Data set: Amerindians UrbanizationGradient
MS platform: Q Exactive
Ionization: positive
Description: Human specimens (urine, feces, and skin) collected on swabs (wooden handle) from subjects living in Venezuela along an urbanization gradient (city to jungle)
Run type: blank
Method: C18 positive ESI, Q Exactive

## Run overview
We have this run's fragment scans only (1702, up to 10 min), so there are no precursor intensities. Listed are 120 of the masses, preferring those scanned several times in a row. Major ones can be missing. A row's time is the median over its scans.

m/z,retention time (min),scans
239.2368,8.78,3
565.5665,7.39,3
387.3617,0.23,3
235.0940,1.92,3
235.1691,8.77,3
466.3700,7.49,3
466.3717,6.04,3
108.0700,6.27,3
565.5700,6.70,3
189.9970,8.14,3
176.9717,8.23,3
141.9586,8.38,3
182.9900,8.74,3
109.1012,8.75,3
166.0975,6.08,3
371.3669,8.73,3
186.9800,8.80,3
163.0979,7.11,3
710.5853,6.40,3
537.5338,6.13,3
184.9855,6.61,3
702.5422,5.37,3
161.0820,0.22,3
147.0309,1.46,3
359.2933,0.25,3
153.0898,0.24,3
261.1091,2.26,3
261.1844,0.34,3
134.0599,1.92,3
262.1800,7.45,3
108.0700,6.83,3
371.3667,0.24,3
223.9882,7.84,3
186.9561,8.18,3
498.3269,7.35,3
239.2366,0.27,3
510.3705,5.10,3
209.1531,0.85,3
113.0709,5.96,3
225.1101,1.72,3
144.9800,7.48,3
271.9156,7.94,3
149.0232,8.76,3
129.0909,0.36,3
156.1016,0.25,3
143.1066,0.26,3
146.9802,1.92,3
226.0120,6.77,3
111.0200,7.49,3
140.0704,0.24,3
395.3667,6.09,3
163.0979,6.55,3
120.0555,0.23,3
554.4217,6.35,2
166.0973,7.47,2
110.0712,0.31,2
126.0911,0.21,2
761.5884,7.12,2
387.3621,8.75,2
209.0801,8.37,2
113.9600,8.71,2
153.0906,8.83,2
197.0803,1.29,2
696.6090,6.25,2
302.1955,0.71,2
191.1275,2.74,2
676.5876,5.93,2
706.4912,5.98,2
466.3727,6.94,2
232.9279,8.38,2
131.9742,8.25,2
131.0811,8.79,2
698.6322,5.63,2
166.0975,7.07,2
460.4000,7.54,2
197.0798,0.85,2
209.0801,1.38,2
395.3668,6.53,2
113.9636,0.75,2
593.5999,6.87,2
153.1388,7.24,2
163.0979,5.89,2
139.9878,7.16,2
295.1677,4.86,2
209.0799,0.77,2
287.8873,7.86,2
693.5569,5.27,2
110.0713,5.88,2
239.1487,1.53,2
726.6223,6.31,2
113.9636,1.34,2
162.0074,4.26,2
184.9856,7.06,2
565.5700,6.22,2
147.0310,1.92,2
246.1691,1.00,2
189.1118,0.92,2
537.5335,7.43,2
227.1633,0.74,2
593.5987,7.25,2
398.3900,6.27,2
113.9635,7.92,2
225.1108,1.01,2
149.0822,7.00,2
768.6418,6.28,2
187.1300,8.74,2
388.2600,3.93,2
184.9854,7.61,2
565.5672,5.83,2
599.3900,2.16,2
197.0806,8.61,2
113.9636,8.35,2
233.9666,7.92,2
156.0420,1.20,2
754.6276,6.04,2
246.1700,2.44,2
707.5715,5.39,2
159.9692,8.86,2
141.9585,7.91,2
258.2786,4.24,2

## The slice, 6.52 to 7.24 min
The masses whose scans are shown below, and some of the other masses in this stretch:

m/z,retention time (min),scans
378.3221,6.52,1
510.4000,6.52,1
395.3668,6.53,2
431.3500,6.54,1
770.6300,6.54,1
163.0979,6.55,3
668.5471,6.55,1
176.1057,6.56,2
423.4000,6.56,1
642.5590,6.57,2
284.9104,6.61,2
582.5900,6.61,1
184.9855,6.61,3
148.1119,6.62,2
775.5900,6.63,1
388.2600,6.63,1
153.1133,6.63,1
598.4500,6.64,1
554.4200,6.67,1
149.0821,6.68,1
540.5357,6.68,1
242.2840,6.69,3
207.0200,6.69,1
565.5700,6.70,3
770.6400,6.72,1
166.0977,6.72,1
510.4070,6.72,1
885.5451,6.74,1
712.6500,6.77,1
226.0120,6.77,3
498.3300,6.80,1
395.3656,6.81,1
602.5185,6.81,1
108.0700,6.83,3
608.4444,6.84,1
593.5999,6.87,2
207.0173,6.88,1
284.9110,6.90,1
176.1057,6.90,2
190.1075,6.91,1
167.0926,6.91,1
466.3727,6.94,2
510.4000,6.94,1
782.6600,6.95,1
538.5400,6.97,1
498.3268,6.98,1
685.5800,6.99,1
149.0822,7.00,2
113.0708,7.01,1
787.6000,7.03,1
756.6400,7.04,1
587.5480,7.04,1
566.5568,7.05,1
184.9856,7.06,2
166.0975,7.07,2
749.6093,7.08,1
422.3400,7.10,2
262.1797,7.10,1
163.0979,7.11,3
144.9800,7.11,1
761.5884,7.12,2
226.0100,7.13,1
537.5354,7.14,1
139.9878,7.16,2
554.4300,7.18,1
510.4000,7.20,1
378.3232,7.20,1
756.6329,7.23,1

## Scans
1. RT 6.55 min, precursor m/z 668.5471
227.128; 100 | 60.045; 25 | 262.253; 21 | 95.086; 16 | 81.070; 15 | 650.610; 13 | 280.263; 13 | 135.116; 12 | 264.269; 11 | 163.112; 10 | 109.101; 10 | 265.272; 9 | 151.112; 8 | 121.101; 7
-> Best ion formula, uncertain: C39H74NO7+. This scan alone may not settle the call.
Peak assignments: 81.070 = C6H9+; 95.086 = C7H11+; 109.101 = C8H13+; 121.101 = C9H13+; 135.116 = C10H15+; 151.112 = C10H15O+; 163.112 = C11H15O+; 227.128 = C12H19O4+; 262.253 = C18H32N+; 264.269 = C18H34N+; 280.263 = C18H34NO+

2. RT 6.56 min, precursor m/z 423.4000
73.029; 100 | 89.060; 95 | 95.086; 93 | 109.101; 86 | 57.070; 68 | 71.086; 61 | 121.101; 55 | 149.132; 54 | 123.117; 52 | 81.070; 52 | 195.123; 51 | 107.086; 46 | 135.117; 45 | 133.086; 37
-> The ion is C31H51+.
Peak assignments: 57.070 = C4H9+; 71.086 = C5H11+; 81.070 = C6H9+; 95.086 = C7H11+; 107.086 = C8H11+; 109.101 = C8H13+; 121.101 = C9H13+; 123.117 = C9H15+; 135.117 = C10H15+; 149.132 = C11H17+

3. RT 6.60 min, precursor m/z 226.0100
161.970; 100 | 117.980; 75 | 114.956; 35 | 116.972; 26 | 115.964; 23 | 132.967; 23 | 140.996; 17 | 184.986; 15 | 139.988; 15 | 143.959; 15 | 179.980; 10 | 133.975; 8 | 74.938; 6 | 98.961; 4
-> Reads as inorganic or metal-containing ion.

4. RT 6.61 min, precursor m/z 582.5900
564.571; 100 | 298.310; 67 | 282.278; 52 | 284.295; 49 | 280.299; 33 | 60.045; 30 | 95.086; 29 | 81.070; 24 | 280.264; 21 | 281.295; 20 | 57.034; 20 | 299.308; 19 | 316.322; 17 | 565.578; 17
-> Best ion formula, uncertain: C36H76N3O2+. This scan alone may not settle the call.
Peak assignments: 57.034 = C3H5O+; 60.045 = C2H6NO+; 81.070 = C6H9+; 95.086 = C7H11+; 280.264 = C18H34NO+; 280.299 = C19H38N+; 281.295 = C18H37N2+; 282.278 = C18H36NO+; 284.295 = C18H38NO+; 298.310 = C19H40NO+; 299.308 = C18H39N2O+; 316.322 = C19H42NO2+
Possible structures for C36H72N2O2 [M+NH4]+ (probability): N-[2-(hexadecanoylamino)ethyl]octadecanamide, CCCCCCCCCCCCCCCCCC(=O)NCCNC(=O)CCCCCCCCCCCCCCC (0.44); something else (0.56)

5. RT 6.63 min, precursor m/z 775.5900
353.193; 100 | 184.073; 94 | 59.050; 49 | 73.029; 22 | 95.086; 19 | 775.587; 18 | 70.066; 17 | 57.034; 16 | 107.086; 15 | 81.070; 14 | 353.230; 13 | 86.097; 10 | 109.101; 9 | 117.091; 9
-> Best ion formula, uncertain: C42H84N2O8P+. This ion alone may not settle the call.
Peak assignments: 57.034 = C3H5O+; 59.050 = C3H7O+; 70.066 = C4H8N+; 73.029 = C3H5O2+; 81.070 = C6H9+; 86.097 = C5H12N+; 95.086 = C7H11+; 107.086 = C8H11+; 109.101 = C8H13+; 117.091 = C6H13O2+; 184.073 = C5H15NO4P+; 775.587 = C42H84N2O8P+ precursor

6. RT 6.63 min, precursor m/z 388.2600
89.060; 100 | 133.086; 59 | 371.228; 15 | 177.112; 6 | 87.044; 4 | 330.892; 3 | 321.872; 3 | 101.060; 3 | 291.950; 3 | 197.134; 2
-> Fragments with one fitting formula: 89.060 C4H9O2+. Formula candidates: C20H39NO4P+ 0.12. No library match.

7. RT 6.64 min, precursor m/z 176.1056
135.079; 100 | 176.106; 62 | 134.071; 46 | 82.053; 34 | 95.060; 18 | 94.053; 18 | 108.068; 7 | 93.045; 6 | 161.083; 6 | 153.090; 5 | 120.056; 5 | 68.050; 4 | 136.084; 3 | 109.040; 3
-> Best ion formula, uncertain: C9H15NNaO+. This ion alone may not settle the call.

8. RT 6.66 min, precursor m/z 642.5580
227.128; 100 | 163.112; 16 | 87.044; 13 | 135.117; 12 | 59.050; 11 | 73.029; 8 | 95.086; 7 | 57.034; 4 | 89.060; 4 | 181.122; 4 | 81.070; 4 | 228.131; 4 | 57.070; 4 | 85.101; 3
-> Fragments with one fitting formula: 135.117 C10H15+, 95.086 C7H11+, 87.044 C4H7O2+, 73.029 C3H5O2+, 59.050 C3H7O+. Formula candidates: C38H77NO4P+ 0.14. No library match.

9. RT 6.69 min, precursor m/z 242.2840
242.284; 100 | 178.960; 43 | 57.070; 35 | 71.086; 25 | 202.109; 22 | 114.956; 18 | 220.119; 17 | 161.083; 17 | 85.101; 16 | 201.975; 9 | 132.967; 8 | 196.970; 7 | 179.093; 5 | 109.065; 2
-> The ion is C16H36N+.

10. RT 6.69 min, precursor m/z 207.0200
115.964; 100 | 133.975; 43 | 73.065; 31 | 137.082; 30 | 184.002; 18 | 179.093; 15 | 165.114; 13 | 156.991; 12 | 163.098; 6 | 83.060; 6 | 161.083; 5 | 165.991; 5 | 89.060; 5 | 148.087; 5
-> No formula scored well. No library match.

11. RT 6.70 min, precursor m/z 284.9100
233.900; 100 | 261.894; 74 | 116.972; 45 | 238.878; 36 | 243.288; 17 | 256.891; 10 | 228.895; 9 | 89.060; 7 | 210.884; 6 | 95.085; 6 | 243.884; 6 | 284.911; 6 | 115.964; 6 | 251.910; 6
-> Reads as inorganic or metal-containing ion.

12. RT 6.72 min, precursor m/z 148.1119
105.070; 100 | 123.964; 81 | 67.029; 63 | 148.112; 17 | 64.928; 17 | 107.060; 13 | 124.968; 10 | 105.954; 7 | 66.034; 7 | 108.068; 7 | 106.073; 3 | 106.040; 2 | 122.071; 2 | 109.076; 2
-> The ion is C10H14N+. This scan alone may not settle the call. Much of the strong signal is not assigned to this ion.

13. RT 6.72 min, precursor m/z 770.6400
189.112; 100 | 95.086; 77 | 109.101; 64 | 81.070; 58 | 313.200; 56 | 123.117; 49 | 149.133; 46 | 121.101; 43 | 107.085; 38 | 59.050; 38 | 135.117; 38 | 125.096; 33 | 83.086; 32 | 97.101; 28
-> Fragments with one fitting formula: 149.133 C11H17+, 135.117 C10H15+, 123.117 C9H15+, 121.101 C9H13+, 109.101 C8H13+, 107.085 C8H11+, 97.101 C7H13+, 95.086 C7H11+, 83.086 C6H11+, 81.070 C6H9+, 59.050 C3H7O+. No formula scored well. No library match.

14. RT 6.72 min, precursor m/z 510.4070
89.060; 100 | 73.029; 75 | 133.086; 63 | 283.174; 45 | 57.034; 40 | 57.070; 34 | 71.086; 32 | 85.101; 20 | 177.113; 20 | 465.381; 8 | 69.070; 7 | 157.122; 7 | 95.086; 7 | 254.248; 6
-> Fragments with one fitting formula: 95.086 C7H11+, 89.060 C4H9O2+, 85.101 C6H13+, 73.029 C3H5O2+, 71.086 C5H11+, 69.070 C5H9+, 57.070 C4H9+, 57.034 C3H5O+. No formula scored well. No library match.

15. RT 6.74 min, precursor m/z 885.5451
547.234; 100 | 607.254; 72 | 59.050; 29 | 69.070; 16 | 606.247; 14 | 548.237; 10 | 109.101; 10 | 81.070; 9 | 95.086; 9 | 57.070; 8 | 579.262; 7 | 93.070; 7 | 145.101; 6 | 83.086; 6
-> Best ion formula, uncertain: C45H83NaO13P+.

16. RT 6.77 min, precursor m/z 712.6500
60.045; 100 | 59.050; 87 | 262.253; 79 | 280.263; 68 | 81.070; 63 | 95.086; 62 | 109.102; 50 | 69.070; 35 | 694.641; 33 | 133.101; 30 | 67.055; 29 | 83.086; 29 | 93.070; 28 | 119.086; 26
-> Mass differences fit H2O to 694.641. Fragments with one fitting formula: 133.101 C10H13+, 119.086 C9H11+, 109.102 C8H13+, 95.086 C7H11+, 93.070 C7H9+, 83.086 C6H11+, 81.070 C6H9+, 69.070 C5H9+, 67.055 C5H7+, 60.045 C2H6NO+, 59.050 C3H7O+. No formula scored well. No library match.

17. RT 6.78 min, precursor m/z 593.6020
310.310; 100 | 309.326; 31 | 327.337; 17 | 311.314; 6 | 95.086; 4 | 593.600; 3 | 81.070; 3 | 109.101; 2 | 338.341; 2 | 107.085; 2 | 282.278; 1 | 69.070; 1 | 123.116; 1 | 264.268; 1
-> [M+H]+ of C38H76N2O2; probably CCCCCCCCCCCCCCCCCC(=O)NCCNC(=O)CCCCCCCCCCCCCCCCC or a near isomer. Class: Fatty Acyls.
Peak assignments: 309.326 = C20H41N2+; 310.310 = C20H40NO+; 327.337 = C20H43N2O+; 593.600 = C38H77N2O2+ precursor

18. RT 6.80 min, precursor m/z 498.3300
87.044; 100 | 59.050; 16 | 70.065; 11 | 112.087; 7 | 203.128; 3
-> Best ion formula, uncertain: C23H48NO10+. This scan alone may not settle the call.
Peak assignments: 59.050 = C3H7O+; 87.044 = C4H7O2+
Possible structures for C23H44O10 [M+NH4]+ (probability): CC(COC(C)COC(C)COC(C)COC(C)COC(C)COC(C)COC=O)OC=O (in silico) (0.11); something else (0.89)

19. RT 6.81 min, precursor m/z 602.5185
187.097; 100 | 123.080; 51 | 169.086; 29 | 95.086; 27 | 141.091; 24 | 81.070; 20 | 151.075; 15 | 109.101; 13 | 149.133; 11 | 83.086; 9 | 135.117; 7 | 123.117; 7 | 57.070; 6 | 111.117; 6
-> Fragments with one fitting formula: 149.133 C11H17+, 135.117 C10H15+, 123.117 C9H15+, 111.117 C8H15+, 109.101 C8H13+, 95.086 C7H11+, 83.086 C6H11+, 81.070 C6H9+, 57.070 C4H9+. Formula candidates: C35H72NO4S+ 0.20. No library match.

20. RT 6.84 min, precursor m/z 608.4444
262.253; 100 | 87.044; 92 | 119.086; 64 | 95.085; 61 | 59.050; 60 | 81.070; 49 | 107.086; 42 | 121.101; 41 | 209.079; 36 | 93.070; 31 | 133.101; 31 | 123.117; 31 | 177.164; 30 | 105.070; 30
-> Fragments with one fitting formula: 133.101 C10H13+, 123.117 C9H15+, 121.101 C9H13+, 119.086 C9H11+, 107.086 C8H11+, 105.070 C8H9+, 95.085 C7H11+, 93.070 C7H9+, 87.044 C4H7O2+, 81.070 C6H9+, 59.050 C3H7O+. Formula candidates: C42H58NO2+ 0.14. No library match.

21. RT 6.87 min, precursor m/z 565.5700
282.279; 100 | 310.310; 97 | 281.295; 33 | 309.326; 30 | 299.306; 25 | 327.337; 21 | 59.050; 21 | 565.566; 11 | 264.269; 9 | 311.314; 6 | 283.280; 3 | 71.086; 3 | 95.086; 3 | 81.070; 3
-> [M+H]+ of C36H72N2O2; probably N-[2-(hexadecanoylamino)ethyl]octadecanamide, CCCCCCCCCCCCCCCCCC(=O)NCCNC(=O)CCCCCCCCCCCCCCC or a near isomer.
Peak assignments: 59.050 = C3H7O+; 264.269 = C18H34N+; 281.295 = C18H37N2+; 282.279 = C18H36NO+; 299.306 = C18H39N2O+; 309.326 = C20H41N2+; 310.310 = C20H40NO+; 327.337 = C20H43N2O+; 565.566 = C36H73N2O2+ precursor

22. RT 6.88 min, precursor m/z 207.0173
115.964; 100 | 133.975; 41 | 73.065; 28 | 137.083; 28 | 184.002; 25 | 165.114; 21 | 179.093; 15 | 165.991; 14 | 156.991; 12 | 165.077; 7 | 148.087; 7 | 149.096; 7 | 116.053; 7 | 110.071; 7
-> Reads as inorganic or metal-containing ion. This scan alone may not settle the call.

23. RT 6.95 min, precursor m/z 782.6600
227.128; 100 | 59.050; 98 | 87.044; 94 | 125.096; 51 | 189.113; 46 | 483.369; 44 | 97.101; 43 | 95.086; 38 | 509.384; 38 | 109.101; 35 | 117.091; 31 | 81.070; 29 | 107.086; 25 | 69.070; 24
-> Fragments with one fitting formula: 109.101 C8H13+, 107.086 C8H11+, 97.101 C7H13+, 95.086 C7H11+, 87.044 C4H7O2+, 81.070 C6H9+, 69.070 C5H9+, 59.050 C3H7O+. No formula scored well. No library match.

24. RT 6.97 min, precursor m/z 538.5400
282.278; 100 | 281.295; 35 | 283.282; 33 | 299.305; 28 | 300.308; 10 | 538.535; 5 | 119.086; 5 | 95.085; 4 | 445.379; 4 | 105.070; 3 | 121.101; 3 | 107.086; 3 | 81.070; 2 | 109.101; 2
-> Tentatively N-[2-(hexadecanoylamino)ethyl]hexadecanamide, CCCCCCCCCCCCCCCC(=O)NCCNC(=O)CCCCCCCCCCCCCCC or a related isomer (C34H68N2O2, [M+H]+). The selected precursor is its M+1 isotope peak.

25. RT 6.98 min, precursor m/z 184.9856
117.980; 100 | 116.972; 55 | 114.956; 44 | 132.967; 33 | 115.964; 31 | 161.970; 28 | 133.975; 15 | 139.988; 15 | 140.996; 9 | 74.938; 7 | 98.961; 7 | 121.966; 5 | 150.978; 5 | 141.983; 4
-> Reads as inorganic or metal-containing ion.

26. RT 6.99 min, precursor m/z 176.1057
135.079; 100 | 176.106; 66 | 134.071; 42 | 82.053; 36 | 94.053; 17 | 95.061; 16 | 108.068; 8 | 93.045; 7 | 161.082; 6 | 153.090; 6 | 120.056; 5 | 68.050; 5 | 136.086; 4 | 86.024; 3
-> Best ion formula, uncertain: C9H15NNaO+. This ion alone may not settle the call.

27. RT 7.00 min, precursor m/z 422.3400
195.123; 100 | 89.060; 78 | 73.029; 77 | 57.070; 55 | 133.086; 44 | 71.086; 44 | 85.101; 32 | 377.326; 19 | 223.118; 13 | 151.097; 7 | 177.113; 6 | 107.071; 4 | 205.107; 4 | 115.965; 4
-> Fragments with one fitting formula: 89.060 C4H9O2+, 85.101 C6H13+, 73.029 C3H5O2+, 71.086 C5H11+, 57.070 C4H9+. No formula scored well. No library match.

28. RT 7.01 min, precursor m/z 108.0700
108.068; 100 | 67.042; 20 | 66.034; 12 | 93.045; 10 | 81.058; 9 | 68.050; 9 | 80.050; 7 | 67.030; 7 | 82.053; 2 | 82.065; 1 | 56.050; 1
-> Fragments with one fitting formula: 93.045 C5H5N2+, 80.050 C5H6N+, 68.050 C4H6N+, 67.030 C3H3N2+, 66.034 C4H4N+. No formula scored well. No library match.

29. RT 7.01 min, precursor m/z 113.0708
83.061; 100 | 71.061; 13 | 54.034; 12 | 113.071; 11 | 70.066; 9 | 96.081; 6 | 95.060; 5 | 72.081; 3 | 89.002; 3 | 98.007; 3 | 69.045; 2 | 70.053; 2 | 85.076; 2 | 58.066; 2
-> Ion C5H9N2O+, likely [M+H]+ of C5H8N2O; structure open.
Peak assignments: 54.034 = C3H4N+; 70.066 = C4H8N+; 71.061 = C3H7N2+; 83.061 = C4H7N2+; 95.060 = C5H7N2+; 113.071 = C5H9N2O+ precursor

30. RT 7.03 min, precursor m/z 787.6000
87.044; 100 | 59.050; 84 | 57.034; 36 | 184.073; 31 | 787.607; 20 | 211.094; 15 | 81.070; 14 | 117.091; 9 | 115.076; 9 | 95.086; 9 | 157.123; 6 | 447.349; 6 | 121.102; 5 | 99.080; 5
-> Fragments with one fitting formula: 157.123 C9H17O2+, 121.102 C9H13+, 95.086 C7H11+, 87.044 C4H7O2+, 81.070 C6H9+, 59.050 C3H7O+, 57.034 C3H5O+. No formula scored well. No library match.

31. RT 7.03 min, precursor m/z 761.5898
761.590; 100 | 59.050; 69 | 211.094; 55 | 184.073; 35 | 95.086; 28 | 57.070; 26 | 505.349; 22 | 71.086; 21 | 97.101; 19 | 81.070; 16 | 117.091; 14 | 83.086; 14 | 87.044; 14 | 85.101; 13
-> Fragments with one fitting formula: 97.101 C7H13+, 95.086 C7H11+, 87.044 C4H7O2+, 85.101 C6H13+, 83.086 C6H11+, 81.070 C6H9+, 71.086 C5H11+, 59.050 C3H7O+, 57.070 C4H9+. No formula scored well. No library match.

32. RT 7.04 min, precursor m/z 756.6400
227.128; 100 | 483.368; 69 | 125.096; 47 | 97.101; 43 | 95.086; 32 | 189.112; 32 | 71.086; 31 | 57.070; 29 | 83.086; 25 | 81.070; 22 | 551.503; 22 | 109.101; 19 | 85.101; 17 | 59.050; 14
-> Best ion formula, uncertain: C44H86NO8+.
Peak assignments: 57.070 = C4H9+; 59.050 = C3H7O+; 71.086 = C5H11+; 81.070 = C6H9+; 83.086 = C6H11+; 85.101 = C6H13+; 95.086 = C7H11+; 97.101 = C7H13+; 109.101 = C8H13+; 125.096 = C8H13O+; 189.112 = C9H17O4+; 227.128 = C12H19O4+; 483.368 = C28H51O6+; 551.503 = C35H67O4+

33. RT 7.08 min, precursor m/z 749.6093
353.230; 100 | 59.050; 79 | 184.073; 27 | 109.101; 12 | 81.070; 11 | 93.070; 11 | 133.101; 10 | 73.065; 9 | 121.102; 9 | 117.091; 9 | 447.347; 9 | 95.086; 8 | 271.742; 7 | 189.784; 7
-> Fragments with one fitting formula: 133.101 C10H13+, 121.102 C9H13+, 109.101 C8H13+, 95.086 C7H11+, 93.070 C7H9+, 81.070 C6H9+, 73.065 C4H9O+, 59.050 C3H7O+. Formula candidates: C49H81O5+ 0.25. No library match.

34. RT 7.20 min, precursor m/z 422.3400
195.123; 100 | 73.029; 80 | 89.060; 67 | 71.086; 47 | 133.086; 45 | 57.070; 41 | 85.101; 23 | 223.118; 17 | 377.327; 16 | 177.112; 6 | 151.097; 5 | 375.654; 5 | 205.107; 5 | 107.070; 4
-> Fragments with one fitting formula: 89.060 C4H9O2+, 85.101 C6H13+, 73.029 C3H5O2+, 71.086 C5H11+, 57.070 C4H9+. No formula scored well. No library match.

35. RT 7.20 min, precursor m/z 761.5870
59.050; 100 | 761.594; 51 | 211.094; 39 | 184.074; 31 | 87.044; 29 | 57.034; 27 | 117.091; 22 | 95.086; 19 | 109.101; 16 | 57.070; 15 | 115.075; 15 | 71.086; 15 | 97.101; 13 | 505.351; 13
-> Fragments with one fitting formula: 109.101 C8H13+, 97.101 C7H13+, 95.086 C7H11+, 87.044 C4H7O2+, 71.086 C5H11+, 59.050 C3H7O+, 57.070 C4H9+, 57.034 C3H5O+. No formula scored well. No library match.

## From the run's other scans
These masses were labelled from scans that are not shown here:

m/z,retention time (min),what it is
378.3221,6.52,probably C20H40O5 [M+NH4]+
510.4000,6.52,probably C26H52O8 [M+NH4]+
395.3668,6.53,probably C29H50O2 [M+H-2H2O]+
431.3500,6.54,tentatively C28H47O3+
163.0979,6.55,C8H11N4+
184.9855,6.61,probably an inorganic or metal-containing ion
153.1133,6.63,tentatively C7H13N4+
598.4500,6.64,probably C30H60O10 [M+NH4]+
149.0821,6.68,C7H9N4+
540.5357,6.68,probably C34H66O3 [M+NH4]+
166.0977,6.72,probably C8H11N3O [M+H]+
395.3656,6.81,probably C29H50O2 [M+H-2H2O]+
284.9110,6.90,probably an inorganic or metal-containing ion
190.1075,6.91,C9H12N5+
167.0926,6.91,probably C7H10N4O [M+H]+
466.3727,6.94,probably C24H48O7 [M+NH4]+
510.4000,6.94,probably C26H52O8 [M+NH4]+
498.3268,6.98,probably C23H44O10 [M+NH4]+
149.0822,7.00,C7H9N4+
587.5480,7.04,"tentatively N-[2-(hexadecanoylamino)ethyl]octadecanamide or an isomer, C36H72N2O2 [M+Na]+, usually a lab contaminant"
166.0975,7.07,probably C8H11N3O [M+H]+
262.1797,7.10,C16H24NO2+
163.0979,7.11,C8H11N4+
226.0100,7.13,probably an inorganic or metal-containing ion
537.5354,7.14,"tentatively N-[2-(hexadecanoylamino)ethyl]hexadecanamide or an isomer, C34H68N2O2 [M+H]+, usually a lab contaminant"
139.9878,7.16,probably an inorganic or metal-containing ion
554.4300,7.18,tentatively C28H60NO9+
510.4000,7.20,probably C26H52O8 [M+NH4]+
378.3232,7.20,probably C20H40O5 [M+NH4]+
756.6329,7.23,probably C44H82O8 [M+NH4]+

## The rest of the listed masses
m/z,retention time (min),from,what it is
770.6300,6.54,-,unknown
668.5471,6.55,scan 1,tentatively C39H74NO7+
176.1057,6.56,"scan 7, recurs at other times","tentatively C9H15NNaO+ (perhaps background, or a peak's tail)"
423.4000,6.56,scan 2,C31H51+
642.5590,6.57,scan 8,unknown
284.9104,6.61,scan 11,probably an inorganic or metal-containing ion
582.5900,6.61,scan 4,tentatively C36H76N3O2+
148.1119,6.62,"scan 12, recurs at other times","probably C10H14N+ (the spectrum may be mixed) (perhaps background, or a peak's tail)"
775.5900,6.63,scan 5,tentatively C42H84N2O8P+
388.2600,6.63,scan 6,unknown
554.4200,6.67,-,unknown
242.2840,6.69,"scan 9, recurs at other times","probably C16H36N+ (perhaps background, or a peak's tail)"
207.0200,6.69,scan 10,unknown
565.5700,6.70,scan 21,"likely N-[2-(hexadecanoylamino)ethyl]octadecanamide or an isomer, C36H72N2O2 [M+H]+, usually a lab contaminant"
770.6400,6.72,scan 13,unknown
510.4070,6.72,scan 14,unknown
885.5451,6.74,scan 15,tentatively C45H83NaO13P+
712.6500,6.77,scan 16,unknown
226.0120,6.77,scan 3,probably an inorganic or metal-containing ion
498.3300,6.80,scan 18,tentatively C23H48NO10+
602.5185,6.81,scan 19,unknown
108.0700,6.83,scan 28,unknown
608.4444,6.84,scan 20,unknown
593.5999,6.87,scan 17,"likely CCCCCCCCCCCCCCCCCC(=O)NCCNC(=O)CCCCCCCCCCCCCCCCC or an isomer, C38H76N2O2 [M+H]+, usually a lab contaminant"
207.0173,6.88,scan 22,probably an inorganic or metal-containing ion
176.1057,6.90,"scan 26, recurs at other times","tentatively C9H15NNaO+ (perhaps background, or a peak's tail)"
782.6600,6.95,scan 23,unknown
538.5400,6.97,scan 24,perhaps an isotope peak of C34H69N2O2+
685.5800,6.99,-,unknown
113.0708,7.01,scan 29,probably C5H8N2O [M+H]+
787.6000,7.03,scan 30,unknown
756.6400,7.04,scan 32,tentatively C44H86NO8+
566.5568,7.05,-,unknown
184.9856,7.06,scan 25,probably an inorganic or metal-containing ion
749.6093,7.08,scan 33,unknown
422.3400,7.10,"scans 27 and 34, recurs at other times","unknown (perhaps background, or a peak's tail)"
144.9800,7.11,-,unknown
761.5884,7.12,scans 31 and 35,unknown